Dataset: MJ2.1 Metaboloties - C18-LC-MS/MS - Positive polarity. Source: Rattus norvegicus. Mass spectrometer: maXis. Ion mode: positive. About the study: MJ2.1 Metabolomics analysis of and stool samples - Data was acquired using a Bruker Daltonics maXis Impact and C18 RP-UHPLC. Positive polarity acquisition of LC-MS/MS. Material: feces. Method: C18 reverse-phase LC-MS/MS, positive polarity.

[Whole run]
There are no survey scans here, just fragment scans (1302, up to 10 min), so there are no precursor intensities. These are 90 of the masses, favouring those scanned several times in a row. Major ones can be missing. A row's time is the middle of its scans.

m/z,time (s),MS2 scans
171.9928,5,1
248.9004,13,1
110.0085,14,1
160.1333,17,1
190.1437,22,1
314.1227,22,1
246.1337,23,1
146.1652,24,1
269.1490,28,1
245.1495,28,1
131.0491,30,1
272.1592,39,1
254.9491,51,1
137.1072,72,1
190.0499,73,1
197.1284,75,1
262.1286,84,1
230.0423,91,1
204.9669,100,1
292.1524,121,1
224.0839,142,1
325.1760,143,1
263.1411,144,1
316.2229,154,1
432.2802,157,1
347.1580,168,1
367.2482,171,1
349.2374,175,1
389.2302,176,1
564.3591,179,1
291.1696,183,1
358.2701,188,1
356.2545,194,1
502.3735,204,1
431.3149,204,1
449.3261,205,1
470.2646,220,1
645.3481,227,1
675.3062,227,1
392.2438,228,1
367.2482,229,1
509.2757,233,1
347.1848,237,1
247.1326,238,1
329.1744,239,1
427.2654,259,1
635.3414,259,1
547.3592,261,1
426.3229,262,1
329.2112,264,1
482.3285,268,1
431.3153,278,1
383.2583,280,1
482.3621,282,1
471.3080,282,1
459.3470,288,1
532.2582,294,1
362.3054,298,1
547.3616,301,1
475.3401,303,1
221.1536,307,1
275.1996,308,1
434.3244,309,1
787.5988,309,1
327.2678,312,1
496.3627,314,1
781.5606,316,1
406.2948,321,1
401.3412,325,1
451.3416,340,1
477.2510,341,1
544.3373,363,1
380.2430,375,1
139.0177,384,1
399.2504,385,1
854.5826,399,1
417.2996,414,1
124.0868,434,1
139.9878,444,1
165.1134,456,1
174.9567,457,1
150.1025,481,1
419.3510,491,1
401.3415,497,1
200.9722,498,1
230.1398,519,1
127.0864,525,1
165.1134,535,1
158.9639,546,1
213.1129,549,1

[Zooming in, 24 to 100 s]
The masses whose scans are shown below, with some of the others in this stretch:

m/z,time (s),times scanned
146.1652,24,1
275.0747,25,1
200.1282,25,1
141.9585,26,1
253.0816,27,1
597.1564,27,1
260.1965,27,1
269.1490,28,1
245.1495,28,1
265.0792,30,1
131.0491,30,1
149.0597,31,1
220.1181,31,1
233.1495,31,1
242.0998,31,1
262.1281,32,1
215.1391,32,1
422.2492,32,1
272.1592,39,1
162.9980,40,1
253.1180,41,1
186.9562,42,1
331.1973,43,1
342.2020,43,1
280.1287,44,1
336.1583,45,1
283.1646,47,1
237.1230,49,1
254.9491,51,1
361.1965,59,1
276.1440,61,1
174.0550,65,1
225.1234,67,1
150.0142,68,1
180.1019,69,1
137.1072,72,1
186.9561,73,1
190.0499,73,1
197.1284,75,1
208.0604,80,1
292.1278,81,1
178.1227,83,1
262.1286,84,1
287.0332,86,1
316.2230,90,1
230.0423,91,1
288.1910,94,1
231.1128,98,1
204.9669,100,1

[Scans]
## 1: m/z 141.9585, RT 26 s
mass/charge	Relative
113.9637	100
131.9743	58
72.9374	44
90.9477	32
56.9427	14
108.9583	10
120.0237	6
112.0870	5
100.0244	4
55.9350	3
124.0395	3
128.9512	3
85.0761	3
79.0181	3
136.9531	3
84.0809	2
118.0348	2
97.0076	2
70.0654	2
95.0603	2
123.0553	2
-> Reads as inorganic or metal-containing ion. (p = 0.80)

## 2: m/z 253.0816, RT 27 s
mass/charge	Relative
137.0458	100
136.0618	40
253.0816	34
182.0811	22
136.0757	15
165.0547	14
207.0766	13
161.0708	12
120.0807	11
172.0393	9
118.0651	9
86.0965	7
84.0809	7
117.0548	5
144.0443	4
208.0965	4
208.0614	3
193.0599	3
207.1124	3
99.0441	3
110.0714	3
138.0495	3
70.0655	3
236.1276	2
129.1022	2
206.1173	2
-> Tentative composition C11H13N2O5+.

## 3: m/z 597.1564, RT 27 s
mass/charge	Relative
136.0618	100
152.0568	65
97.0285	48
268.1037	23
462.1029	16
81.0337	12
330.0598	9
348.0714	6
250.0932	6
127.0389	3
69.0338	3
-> [M+H]+ of C20H25N10O10P; a weak lead is Nc1ncnc2c1ncn2C1OC(COP(=O)(O)OC2C(CO)OC(n3cnc4c(N)ncnc43)C2O)C(O)C1O or something close to it. (p = 0.52).
Chance of each structure for C20H25N10O10P [M+H]+:
  Nc1ncnc2c1ncn2C1OC(COP(=O)(O)OC2C(CO)OC(n3cnc4c(N)ncnc43)C2O)C(O)C1O (0.32)
  Nc1ncnc2c1ncn2C1OC(COP(=O)(O)OC2C(O)C(CO)OC2n2cnc3c(N)ncnc32)C(O)C1O (0.10)
  Nc1ncnc2c1ncn2C1OC(COP(=O)(O)OCC2OC(n3cnc4c(N)ncnc43)C(O)C2O)C(O)C1O (0.04)
  COC1OC(n2cnc3c(N)ncnc32)C(O)C1OP(=O)(O)OCC1OC(n2cnc3c(N)ncnc32)C(O)C1O (0.04)
  none of these (0.50)
Fragment ions:
  81.0337 = C5H5O+
  97.0285 = C5H5O2+
  136.0618 = C5H6N5+
  152.0568 = C5H6N5O+

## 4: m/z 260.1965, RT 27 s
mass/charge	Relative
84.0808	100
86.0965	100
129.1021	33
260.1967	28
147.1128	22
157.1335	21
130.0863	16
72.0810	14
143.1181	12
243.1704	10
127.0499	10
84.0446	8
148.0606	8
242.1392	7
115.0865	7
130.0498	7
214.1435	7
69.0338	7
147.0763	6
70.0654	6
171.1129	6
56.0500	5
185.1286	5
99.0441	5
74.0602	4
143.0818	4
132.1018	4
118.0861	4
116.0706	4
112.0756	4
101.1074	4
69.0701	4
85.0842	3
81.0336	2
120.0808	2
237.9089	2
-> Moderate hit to Lysyl-Isoleucine, CCC(C)C(NC(=O)C(N)CCCCN)C(=O)O; C12H25N3O3 as [M+H]+. The formula is firmer than the structure. Class: Organic acids and derivatives / Carboxylic acids and derivatives.
Fragment ions:
  56.0500 = C3H6N+
  69.0701 = C5H9+ loss of C7H17N3O3
  70.0654 = C4H8N+ loss of C8H18N2O3
  72.0810 = C4H10N+ loss of C8H16N2O3
  84.0446 = C4H6NO+ loss of C8H20N2O2
  84.0808 = C5H10N+ loss of C7H16N2O3
  86.0965 = C5H12N+ loss of C7H14N2O3
  101.1074 = C5H13N2+ loss of C7H13NO3
  112.0756 = C6H10NO+ loss of C6H16N2O2
  116.0706 = C5H10NO2+ loss of C7H16N2O
  129.1021 = C6H13N2O+ loss of C6H13NO2
  130.0498 = C5H8NO3+ loss of C7H18N2
  130.0863 = C6H12NO2+ loss of C6H14N2O
  132.1018 = C6H14NO2+ loss of C6H12N2O
  143.1181 = C7H15N2O+ loss of C5H11NO2
  147.0763 = C5H11N2O3+ loss of C7H15N
  147.1128 = C6H15N2O2+ loss of C6H11NO
  171.1129 = C8H15N2O2+ loss of C4H11NO
  243.1704 = C12H23N2O3+ loss of NH3
  260.1967 = precursor

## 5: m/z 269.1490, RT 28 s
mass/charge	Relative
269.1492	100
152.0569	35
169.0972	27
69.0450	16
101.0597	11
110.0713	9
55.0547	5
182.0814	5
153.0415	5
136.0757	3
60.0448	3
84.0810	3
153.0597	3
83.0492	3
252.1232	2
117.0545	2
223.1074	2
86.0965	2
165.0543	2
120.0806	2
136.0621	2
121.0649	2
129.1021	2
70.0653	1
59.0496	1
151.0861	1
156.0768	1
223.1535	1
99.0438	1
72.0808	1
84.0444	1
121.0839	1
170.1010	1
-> Low-mass fragments fit 169.0972 C8H13N2O2+, 136.0757 C8H10NO+, 136.0621 C5H6N5+, 120.0806 C8H10N+, 117.0545 C5H9O3+, 110.0713 C5H8N3+, 101.0597 C5H9O2+, 86.0965 C5H12N+, 84.0810 C5H10N+, 83.0492 C5H7O+, 69.0450 C3H5N2+, 60.0448 C2H6NO+, 55.0547 C4H7+.

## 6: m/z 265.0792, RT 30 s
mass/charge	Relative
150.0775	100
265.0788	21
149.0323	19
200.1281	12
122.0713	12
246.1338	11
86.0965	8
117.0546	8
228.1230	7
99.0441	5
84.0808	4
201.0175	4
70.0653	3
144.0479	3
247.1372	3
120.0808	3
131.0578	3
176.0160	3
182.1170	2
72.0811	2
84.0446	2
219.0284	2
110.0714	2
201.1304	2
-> Ion formula C10H14N2NaO5+; adduct and structure open.

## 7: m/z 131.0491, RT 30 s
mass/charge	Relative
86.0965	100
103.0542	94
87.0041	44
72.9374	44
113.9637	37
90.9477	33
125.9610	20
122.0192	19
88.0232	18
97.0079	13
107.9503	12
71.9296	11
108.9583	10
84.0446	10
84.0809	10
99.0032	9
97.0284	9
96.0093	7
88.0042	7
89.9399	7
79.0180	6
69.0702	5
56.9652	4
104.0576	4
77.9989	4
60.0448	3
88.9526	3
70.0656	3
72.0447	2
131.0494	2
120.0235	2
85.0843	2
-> Losses from the precursor: CO to 103.0542. Low-mass fragments fit 103.0542 C8H7+, 84.0809 C5H10N+, 79.0180 C5H3O+.

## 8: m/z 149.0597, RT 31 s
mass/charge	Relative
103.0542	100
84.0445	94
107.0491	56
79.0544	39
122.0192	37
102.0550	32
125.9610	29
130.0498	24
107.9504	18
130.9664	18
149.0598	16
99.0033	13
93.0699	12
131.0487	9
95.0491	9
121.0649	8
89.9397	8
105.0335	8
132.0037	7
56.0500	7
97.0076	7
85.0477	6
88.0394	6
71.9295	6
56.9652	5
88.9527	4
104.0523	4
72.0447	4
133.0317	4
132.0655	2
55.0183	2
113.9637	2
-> Ion C9H9O2+, likely [M+H]+ of C9H8O2; structure open.

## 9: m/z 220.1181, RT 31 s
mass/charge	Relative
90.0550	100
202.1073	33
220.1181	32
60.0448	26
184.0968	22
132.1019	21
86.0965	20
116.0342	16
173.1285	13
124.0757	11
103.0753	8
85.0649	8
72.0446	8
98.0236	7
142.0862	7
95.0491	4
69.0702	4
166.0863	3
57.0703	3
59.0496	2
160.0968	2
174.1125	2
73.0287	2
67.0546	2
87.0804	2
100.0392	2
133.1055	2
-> pantothenic acid, C9H17NO5, [M+H]+, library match (level 2). SMILES CC(C)(CO)C(O)C(=O)NCCC(=O)O.
Fragment ions:
  57.0703 = C4H9+ loss of C5H9NO5
  59.0496 = C3H7O+ loss of C6H11NO4
  67.0546 = C5H7+ loss of C4H11NO5
  69.0702 = C5H9+ loss of C4H9NO5
  72.0446 = C3H6NO+ loss of C6H12O4
  73.0287 = C3H5O2+ loss of C6H13NO3
  85.0649 = C5H9O+ loss of C4H9NO4
  86.0965 = C5H12N+ loss of C4H6O5
  87.0804 = C5H11O+ loss of C4H7NO4
  90.0550 = C3H8NO2+ loss of C6H10O3
  95.0491 = C6H7O+
  98.0236 = C4H4NO2+
  100.0392 = C4H6NO2+ loss of C5H12O3
  103.0753 = C5H11O2+ (piece *C(O)C(C)(C)CO)
  116.0342 = C4H6NO3+ (piece *C(=O)NCCC(=O)O)
  124.0757 = C7H10NO+
  142.0862 = C7H12NO2+ loss of C2H6O3
  160.0968 = C7H14NO3+ (piece *CNC(=O)C(O)C(C)(C)CO)
  166.0863 = C9H12NO2+ loss of 3 H2O
  174.1125 = C8H16NO3+ loss of CH2O2
  184.0968 = C9H14NO3+ loss of 2 H2O
  202.1073 = C9H16NO4+ loss of H2O
  220.1181 = precursor

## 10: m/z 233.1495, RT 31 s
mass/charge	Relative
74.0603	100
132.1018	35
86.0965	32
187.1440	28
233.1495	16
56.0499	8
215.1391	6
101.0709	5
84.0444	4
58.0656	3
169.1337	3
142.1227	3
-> Ion C10H21N2O4+, likely [M+H]+ of C10H20N2O4; structure open. (p = 0.99).
Fragment ions:
  56.0499 = C3H6N+ loss of C7H15NO4
  74.0603 = C3H8NO+ loss of C7H13NO3
  86.0965 = C5H12N+ loss of C5H9NO4
  101.0709 = C4H9N2O+ loss of C6H12O3
  132.1018 = C6H14NO2+ loss of C4H7NO2
  187.1440 = C9H19N2O2+ loss of CH2O2
  215.1391 = C10H19N2O3+ loss of H2O
  233.1495 = precursor

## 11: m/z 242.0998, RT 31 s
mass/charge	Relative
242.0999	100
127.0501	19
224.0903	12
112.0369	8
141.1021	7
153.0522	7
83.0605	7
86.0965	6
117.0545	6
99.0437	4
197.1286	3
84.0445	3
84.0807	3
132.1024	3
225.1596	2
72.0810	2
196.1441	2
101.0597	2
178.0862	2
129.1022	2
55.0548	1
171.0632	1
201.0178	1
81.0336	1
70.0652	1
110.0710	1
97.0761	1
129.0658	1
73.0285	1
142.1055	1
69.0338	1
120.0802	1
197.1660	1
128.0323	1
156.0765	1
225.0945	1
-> Comes out with scan 9, and together they fit one molecule, C9H17NO5, as [M+H]+ there and [M+Na]+ here. That would make the ion C9H17NNaO5+.
Fragment ions:
  55.0548 = C4H7+ loss of C5H10NNaO5
  70.0652 = C4H8N+ loss of C5H9NaO5
  72.0810 = C4H10N+ loss of C5H7NaO5
  81.0336 = C5H5O+
  84.0445 = C4H6NO+ loss of C5H11NaO4
  84.0807 = C5H10N+ loss of C4H7NaO5
  86.0965 = C5H12N+ loss of C4H5NaO5
  99.0437 = C5H7O2+ loss of C4H10NNaO3
  101.0597 = C5H9O2+ loss of C4H8NNaO3
  112.0369 = C3H7NNaO2+ loss of C6H10O3
  117.0545 = C5H9O3+ loss of C4H8NNaO2
  132.1024 = C6H14NO2+ loss of C3H3NaO3
  153.0522 = C6H10NaO3+ loss of C3H7NO2
  171.0632 = C6H12NaO4+ loss of C3H5NO
  224.0903 = C9H15NNaO4+ loss of H2O
  242.0999 = precursor

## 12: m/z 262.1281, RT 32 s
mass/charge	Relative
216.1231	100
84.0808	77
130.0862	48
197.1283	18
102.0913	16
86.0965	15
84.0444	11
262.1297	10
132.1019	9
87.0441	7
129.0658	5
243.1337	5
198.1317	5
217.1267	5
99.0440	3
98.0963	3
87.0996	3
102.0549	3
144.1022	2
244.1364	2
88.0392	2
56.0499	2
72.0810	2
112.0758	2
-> Ion C11H20NO6+, likely [M+H]+ of C11H19NO6; structure open. (p = 0.96). Likely class: Carboxylic acids and derivatives.
Fragment ions:
  84.0444 = C4H6NO+ loss of C7H14O5
  84.0808 = C5H10N+ loss of C6H10O6
  86.0965 = C5H12N+ loss of C6H8O6
  87.0441 = C4H7O2+ loss of C7H13NO4
  102.0913 = C5H12NO+ loss of C6H8O5
  130.0862 = C6H12NO2+ loss of C5H8O4
  132.1019 = C6H14NO2+ loss of C5H6O4
  216.1231 = C10H18NO4+ loss of CH2O2
  262.1297 = precursor

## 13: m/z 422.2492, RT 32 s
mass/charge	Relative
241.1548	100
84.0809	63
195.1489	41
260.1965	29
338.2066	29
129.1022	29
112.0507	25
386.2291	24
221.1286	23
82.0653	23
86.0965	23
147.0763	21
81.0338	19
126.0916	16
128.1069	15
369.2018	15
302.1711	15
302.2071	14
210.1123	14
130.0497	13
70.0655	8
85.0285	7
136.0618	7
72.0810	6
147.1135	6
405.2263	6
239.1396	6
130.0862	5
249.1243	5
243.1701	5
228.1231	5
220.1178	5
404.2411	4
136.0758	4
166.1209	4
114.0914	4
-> Tentative composition C18H36N3O8+. (p = 0.83). Likely class: Carboxylic acids and derivatives.
Fragment ions:
  70.0655 = C4H8N+
  72.0810 = C4H10N+
  81.0338 = C5H5O+
  82.0653 = C5H8N+
  84.0809 = C5H10N+
  85.0285 = C4H5O2+
  86.0965 = C5H12N+
  112.0507 = C4H6N3O+
  126.0916 = C7H12NO+
  128.1069 = C7H14NO+
  129.1022 = C6H13N2O+
  130.0497 = C5H8NO3+
  130.0862 = C6H12NO2+
  136.0758 = C8H10NO+
  147.0763 = C5H11N2O3+
  147.1135 = C6H15N2O2+
  195.1489 = C11H19N2O+
  210.1123 = C11H16NO3+
  220.1178 = C9H18NO5+
  221.1286 = C12H17N2O2+
  228.1231 = C11H18NO4+ loss of C7H18N2O4
  241.1548 = C12H21N2O3+ loss of C6H15NO5
  243.1701 = C12H23N2O3+ loss of C6H13NO5
  260.1965 = C12H26N3O3+ loss of C6H10O5
  302.1711 = C13H24N3O5+ loss of C5H12O3
  302.2071 = C14H28N3O4+ loss of C4H8O4
  338.2066 = C17H28N3O4+
  369.2018 = C18H29N2O6+ loss of 2 H2O + NH3
  386.2291 = C18H32N3O6+ loss of 2 H2O

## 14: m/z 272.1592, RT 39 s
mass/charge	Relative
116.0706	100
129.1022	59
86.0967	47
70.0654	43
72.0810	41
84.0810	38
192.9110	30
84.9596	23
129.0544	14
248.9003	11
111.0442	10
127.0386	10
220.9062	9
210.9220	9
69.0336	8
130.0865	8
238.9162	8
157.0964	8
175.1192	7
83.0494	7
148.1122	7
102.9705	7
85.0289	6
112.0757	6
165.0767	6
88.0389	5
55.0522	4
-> Ion C12H22N3O4+, likely [M+H]+ of C12H21N3O4; structure open. (p = 0.94).
Chance of each structure for C12H21N3O4 [M+H]+:
  Val-Gly-Pro, CC(C)C(N)C(=O)NCC(=O)N1CCCC1C(=O)O (0.08)
  Gly-Val-Pro, CC(C)C(NC(=O)CN)C(=O)N1CCCC1C(=O)O (0.08)
  none of these (0.84)
Fragment ions:
  69.0336 = C4H5O+
  70.0654 = C4H8N+
  72.0810 = C4H10N+
  83.0494 = C5H7O+ loss of C7H15N3O3
  84.0810 = C5H10N+ loss of C7H12N2O4
  85.0289 = C4H5O2+ loss of C8H17N3O2
  86.0967 = C5H12N+ loss of C7H10N2O4
  88.0389 = C3H6NO2+ loss of C9H16N2O2
  111.0442 = C6H7O2+ loss of C6H15N3O2
  112.0757 = C6H10NO+ loss of C6H12N2O3
  116.0706 = C5H10NO2+ loss of C7H12N2O2
  127.0386 = C6H7O3+ loss of C6H15N3O
  129.0544 = C6H9O3+ loss of C6H13N3O
  129.1022 = C6H13N2O+ loss of C6H9NO3
  130.0865 = C6H12NO2+ loss of C6H10N2O2
  148.1122 = C10H14N+ loss of C2H8N2O4
  157.0964 = C7H13N2O2+ loss of C5H9NO2

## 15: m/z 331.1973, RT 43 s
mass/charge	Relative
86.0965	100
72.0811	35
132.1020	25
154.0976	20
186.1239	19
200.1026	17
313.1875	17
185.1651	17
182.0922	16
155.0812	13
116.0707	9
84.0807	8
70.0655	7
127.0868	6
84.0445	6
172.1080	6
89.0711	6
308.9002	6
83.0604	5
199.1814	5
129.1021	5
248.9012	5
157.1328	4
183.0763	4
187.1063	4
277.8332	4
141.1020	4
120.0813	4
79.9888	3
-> Ion C14H27N4O5+, likely [M+H]+ of C14H26N4O5; structure open. (p = 0.99).
Fragment ions:
  70.0655 = C4H8N+
  72.0811 = C4H10N+
  83.0604 = C4H7N2+
  84.0445 = C4H6NO+
  84.0807 = C5H10N+
  86.0965 = C5H12N+
  89.0711 = C3H9N2O+
  116.0707 = C5H10NO2+
  127.0868 = C6H11N2O+
  129.1021 = C6H13N2O+
  132.1020 = C6H14NO2+ loss of C8H13N3O3
  154.0976 = C7H12N3O+ loss of C7H15NO4
  155.0812 = C7H11N2O2+ loss of C7H16N2O3
  157.1328 = C8H17N2O+ loss of C6H10N2O4
  172.1080 = C7H14N3O2+ loss of C7H13NO3
  182.0922 = C8H12N3O2+ loss of C6H15NO3
  183.0763 = C8H11N2O3+ loss of C6H16N2O2
  185.1651 = C10H21N2O+ loss of C4H6N2O4
  186.1239 = C8H16N3O2+ loss of C6H11NO3
  199.1814 = C11H23N2O+ loss of C3H4N2O4
  200.1026 = C8H14N3O3+ loss of C6H13NO2
  313.1875 = C14H25N4O4+ loss of H2O

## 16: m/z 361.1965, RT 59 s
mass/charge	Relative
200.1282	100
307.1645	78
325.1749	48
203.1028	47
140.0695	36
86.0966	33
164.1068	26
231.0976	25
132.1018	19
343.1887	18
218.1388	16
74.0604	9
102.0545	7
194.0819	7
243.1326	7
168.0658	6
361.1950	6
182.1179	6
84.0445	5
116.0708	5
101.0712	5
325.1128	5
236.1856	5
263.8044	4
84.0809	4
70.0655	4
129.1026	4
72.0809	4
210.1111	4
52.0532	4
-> Ion C16H29N2O7+, likely [M+H]+ of C16H28N2O7; structure open. (p = 0.77).
Fragment ions:
  70.0655 = C4H8N+
  74.0604 = C3H8NO+
  84.0445 = C4H6NO+
  84.0809 = C5H10N+
  86.0966 = C5H12N+
  101.0712 = C4H9N2O+
  102.0545 = C4H8NO2+
  116.0708 = C5H10NO2+
  132.1018 = C6H14NO2+
  164.1068 = C10H14NO+ loss of C6H15NO6
  168.0658 = C8H10NO3+ loss of C8H19NO4
  182.1179 = C10H16NO2+ loss of C6H13NO5
  194.0819 = C10H12NO3+
  200.1282 = C10H18NO3+ loss of C6H11NO4
  203.1028 = C8H15N2O4+ loss of C8H14O3
  218.1388 = C10H20NO4+ loss of C6H9NO3
  231.0976 = C9H15N2O5+ loss of C7H14O2
  236.1856 = C11H26NO4+ loss of C5H3NO3
  307.1645 = C16H23N2O4+ loss of 3 H2O
  325.1749 = C16H25N2O5+ loss of 2 H2O
  361.1950 = precursor

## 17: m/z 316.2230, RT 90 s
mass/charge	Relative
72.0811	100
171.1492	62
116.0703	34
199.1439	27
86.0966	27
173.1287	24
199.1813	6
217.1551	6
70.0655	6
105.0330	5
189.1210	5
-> [M+H]+ of C15H29N3O4; probably CC(C)C(N)C(=O)NC(C(=O)NC(C(=O)O)C(C)C)C(C)C or a near isomer. (p = 0.71). Likely class: Polypeptides.
Fragment ions:
  70.0655 = C4H8N+
  72.0811 = C4H10N+
  86.0966 = C5H12N+
  105.0330 = C7H5O+
  116.0703 = C5H10NO2+
  171.1492 = C9H19N2O+ loss of C6H11NO3
  173.1287 = C8H17N2O2+ loss of C7H13NO2
  199.1439 = C10H19N2O2+ loss of C5H11NO2
  199.1813 = C11H23N2O+ loss of C4H7NO3
  217.1551 = C10H21N2O3+ loss of C5H9NO

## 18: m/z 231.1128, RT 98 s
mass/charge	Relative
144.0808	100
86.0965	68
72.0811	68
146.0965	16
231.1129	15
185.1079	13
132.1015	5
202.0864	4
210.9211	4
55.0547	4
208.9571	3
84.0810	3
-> Ion C13H15N2O2+, likely [M+H]+ of C13H14N2O2; structure open. (p = 0.96).
Chance of each structure for C13H14N2O2 [M+H]+:
  CN1Cc2[nH]c3ccccc3c2CC1C(=O)O (0.15)
  Cc1cccc2c3c([nH]c12)CNC(C(=O)O)C3 (0.06)
  Cc1ccc2[nH]c3c(c2c1)CC(C(=O)O)NC3 (0.05)
  none of these (0.74)
Fragment ions:
  72.0811 = C4H10N+ loss of C9H5NO2
  144.0808 = C10H10N+ loss of C3H5NO2
  146.0965 = C10H12N+ loss of C3H3NO2
  185.1079 = C12H13N2+ loss of CH2O2
  202.0864 = C12H12NO2+ loss of CH3N
  231.1129 = precursor

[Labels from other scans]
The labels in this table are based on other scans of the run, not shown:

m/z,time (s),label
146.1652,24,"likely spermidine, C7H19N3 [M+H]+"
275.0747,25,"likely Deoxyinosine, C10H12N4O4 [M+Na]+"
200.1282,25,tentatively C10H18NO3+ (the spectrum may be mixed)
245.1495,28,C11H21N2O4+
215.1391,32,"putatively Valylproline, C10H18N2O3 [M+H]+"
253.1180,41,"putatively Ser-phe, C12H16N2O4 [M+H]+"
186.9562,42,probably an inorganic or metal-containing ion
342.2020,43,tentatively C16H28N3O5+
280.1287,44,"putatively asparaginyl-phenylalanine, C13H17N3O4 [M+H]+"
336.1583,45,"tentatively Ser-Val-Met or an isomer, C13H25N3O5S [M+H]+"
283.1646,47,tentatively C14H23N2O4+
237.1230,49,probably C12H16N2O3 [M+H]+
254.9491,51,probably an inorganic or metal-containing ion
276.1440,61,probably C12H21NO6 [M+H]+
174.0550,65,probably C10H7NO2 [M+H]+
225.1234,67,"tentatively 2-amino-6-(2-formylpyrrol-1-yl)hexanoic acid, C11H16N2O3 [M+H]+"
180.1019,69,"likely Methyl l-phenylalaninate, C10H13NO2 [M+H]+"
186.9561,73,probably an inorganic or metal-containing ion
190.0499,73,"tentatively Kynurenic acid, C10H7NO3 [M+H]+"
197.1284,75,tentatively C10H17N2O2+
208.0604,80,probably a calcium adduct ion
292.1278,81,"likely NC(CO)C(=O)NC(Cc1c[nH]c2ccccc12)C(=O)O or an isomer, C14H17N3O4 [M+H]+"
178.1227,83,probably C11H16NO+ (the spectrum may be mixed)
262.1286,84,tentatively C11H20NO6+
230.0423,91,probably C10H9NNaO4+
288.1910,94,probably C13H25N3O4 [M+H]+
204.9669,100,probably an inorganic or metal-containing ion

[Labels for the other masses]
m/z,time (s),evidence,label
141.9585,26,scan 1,probably an inorganic or metal-containing ion
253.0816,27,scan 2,tentatively C11H13N2O5+
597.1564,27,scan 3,"tentatively Nc1ncnc2c1ncn2C1OC(COP(=O)(O)OC2C(CO)OC(n3cnc4c(N)ncnc43)C2O)C(O)C1O or an isomer, C20H25N10O10P [M+H]+"
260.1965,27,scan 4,"tentatively Lysyl-Isoleucine or an isomer, C12H25N3O3 [M+H]+"
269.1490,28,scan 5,unassigned
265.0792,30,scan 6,probably C10H14N2NaO5+
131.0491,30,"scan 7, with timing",probably [M+H-H2O]+ of the molecule that gives 149.0597 (C9H8O2)
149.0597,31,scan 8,probably C9H8O2 [M+H]+
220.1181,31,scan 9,"putatively pantothenic acid, C9H17NO5 [M+H]+"
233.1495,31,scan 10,probably C10H20N2O4 [M+H]+
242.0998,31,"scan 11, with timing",probably [M+Na]+ of the molecule that gives 220.1181 (putatively pantothenic acid)
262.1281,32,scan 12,probably C11H19NO6 [M+H]+
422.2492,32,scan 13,tentatively C18H36N3O8+
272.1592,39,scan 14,probably C12H21N3O4 [M+H]+
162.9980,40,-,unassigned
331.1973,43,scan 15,probably C14H26N4O5 [M+H]+
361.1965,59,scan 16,probably C16H28N2O7 [M+H]+
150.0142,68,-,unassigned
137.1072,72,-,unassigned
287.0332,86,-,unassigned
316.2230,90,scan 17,"likely CC(C)C(N)C(=O)NC(C(=O)NC(C(=O)O)C(C)C)C(C)C or an isomer, C15H29N3O4 [M+H]+"
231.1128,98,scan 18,probably C13H14N2O2 [M+H]+

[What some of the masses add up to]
- At 31 s, 2 masses probably come from one molecule, C9H8O2: 149.0597 [M+H]+ and 131.0491 [M+H-H2O]+.
- At 31 s, 2 masses probably come from one molecule, putatively pantothenic acid (C9H17NO5): 220.1181 [M+H]+ and 242.0998 [M+Na]+.